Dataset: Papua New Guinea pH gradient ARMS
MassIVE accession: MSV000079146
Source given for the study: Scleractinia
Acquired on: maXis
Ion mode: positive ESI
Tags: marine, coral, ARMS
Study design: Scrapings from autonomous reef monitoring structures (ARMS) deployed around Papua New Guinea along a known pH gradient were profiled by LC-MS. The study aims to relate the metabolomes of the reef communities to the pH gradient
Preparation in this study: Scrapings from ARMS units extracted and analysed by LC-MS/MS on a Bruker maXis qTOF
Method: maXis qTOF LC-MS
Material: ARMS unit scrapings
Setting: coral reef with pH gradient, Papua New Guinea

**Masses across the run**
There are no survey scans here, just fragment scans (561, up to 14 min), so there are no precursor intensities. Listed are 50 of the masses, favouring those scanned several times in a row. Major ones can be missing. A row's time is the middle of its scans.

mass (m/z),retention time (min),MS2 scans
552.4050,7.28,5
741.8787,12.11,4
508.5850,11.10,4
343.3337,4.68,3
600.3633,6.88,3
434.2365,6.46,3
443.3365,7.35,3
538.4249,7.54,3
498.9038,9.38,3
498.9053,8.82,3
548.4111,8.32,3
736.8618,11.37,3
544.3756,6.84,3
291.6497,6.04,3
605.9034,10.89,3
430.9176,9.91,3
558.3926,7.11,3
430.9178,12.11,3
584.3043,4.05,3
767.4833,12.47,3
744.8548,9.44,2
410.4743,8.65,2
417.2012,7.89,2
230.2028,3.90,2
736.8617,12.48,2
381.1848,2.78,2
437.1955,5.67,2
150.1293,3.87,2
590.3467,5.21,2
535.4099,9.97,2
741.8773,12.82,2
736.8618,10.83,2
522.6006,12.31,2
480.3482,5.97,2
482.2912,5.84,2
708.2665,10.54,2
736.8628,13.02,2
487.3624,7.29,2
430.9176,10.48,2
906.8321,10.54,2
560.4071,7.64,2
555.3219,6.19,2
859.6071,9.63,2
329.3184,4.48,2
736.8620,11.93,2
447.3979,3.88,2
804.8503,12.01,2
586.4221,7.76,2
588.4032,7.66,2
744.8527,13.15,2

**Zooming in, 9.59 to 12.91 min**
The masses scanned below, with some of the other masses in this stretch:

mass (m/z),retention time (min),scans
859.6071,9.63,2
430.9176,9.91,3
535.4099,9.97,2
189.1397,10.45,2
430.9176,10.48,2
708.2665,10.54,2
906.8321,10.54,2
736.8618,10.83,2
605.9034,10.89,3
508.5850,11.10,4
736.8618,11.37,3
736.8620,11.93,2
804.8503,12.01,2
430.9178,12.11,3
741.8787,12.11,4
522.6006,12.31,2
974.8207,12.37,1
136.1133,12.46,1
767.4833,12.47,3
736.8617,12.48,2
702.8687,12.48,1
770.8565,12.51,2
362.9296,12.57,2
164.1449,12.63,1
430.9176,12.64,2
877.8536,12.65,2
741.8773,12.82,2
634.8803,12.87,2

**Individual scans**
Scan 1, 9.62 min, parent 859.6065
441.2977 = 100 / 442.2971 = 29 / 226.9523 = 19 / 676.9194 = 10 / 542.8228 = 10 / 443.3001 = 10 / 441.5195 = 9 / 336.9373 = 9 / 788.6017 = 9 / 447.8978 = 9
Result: Ion formula probably C52H84NaO8+. This scan alone may not settle the call. (p = 0.90)

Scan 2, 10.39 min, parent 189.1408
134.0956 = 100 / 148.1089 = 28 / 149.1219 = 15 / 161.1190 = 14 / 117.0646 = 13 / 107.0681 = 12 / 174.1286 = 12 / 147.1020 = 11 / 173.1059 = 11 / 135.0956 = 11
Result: Ion formula probably C12H17N2+. This scan alone may not settle the call. (p = 0.86)

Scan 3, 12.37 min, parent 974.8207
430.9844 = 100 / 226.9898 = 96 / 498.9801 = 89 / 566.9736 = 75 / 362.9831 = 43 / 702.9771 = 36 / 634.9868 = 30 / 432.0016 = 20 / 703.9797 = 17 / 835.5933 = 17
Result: Ion formula probably C63H108NO6+. This scan alone may not settle the call. Some main peaks are unassigned, so the spectrum may be mixed.

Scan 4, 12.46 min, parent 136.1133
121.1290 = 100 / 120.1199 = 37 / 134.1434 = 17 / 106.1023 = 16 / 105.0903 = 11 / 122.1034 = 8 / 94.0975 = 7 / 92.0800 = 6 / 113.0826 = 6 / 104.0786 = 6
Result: Ion formula probably C9H14N+. This scan alone may not settle the call. Some main peaks are unassigned, so the spectrum may be mixed.

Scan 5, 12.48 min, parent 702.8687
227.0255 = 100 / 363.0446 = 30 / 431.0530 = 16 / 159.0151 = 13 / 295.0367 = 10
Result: Likely salt cluster ion. This scan alone may not settle the call. (p = 0.89)

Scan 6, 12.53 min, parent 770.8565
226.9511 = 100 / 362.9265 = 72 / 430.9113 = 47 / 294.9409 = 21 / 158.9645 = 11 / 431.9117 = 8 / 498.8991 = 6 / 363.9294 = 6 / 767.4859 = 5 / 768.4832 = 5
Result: Likely salt cluster ion. (p = 0.90)

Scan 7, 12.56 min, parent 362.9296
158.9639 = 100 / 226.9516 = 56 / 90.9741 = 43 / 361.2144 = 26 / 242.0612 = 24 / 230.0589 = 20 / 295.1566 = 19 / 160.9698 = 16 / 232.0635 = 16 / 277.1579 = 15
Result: Likely salt cluster ion. (p = 0.80)

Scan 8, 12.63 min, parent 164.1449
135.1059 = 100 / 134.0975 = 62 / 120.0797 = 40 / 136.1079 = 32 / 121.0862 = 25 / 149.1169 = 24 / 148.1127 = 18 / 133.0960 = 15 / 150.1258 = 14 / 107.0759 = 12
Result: Ion formula probably C11H18N+. This scan alone may not settle the call. Some main peaks are unassigned, so the spectrum may be mixed.

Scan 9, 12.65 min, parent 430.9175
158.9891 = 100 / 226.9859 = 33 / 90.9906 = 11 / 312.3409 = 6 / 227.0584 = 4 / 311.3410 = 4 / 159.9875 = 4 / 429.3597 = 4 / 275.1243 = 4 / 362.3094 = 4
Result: Likely salt cluster ion. This scan alone may not settle the call. (p = 0.78)

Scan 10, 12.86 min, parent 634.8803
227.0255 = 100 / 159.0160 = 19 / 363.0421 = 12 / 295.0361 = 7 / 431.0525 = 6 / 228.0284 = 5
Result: Likely salt cluster ion. This scan alone may not settle the call. (p = 0.70)

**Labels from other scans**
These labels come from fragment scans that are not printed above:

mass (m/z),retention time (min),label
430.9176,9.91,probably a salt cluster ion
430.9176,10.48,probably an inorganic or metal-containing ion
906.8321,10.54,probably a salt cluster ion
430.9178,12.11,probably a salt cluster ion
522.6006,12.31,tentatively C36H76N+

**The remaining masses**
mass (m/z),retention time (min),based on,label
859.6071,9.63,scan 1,tentatively C52H84NaO8+
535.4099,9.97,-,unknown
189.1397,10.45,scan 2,tentatively C12H17N2+
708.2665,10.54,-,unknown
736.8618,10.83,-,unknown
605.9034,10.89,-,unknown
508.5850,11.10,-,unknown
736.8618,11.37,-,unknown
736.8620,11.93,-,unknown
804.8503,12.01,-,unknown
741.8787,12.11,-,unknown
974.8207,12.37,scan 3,tentatively C63H108NO6+ (the spectrum may be mixed)
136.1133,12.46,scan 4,tentatively C9H14N+ (the spectrum may be mixed)
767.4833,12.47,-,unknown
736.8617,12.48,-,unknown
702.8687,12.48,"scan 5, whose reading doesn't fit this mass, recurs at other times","unknown (perhaps background, or a peak's tail)"
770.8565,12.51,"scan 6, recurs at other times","probably a salt cluster ion (perhaps background, or a peak's tail)"
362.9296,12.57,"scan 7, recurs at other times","probably a salt cluster ion (perhaps background, or a peak's tail)"
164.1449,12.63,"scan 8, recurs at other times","tentatively C11H18N+ (the spectrum may be mixed) (perhaps background, or a peak's tail)"
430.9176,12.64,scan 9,probably a salt cluster ion
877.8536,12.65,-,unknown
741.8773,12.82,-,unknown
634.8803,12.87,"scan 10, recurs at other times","probably a salt cluster ion (perhaps background, or a peak's tail)"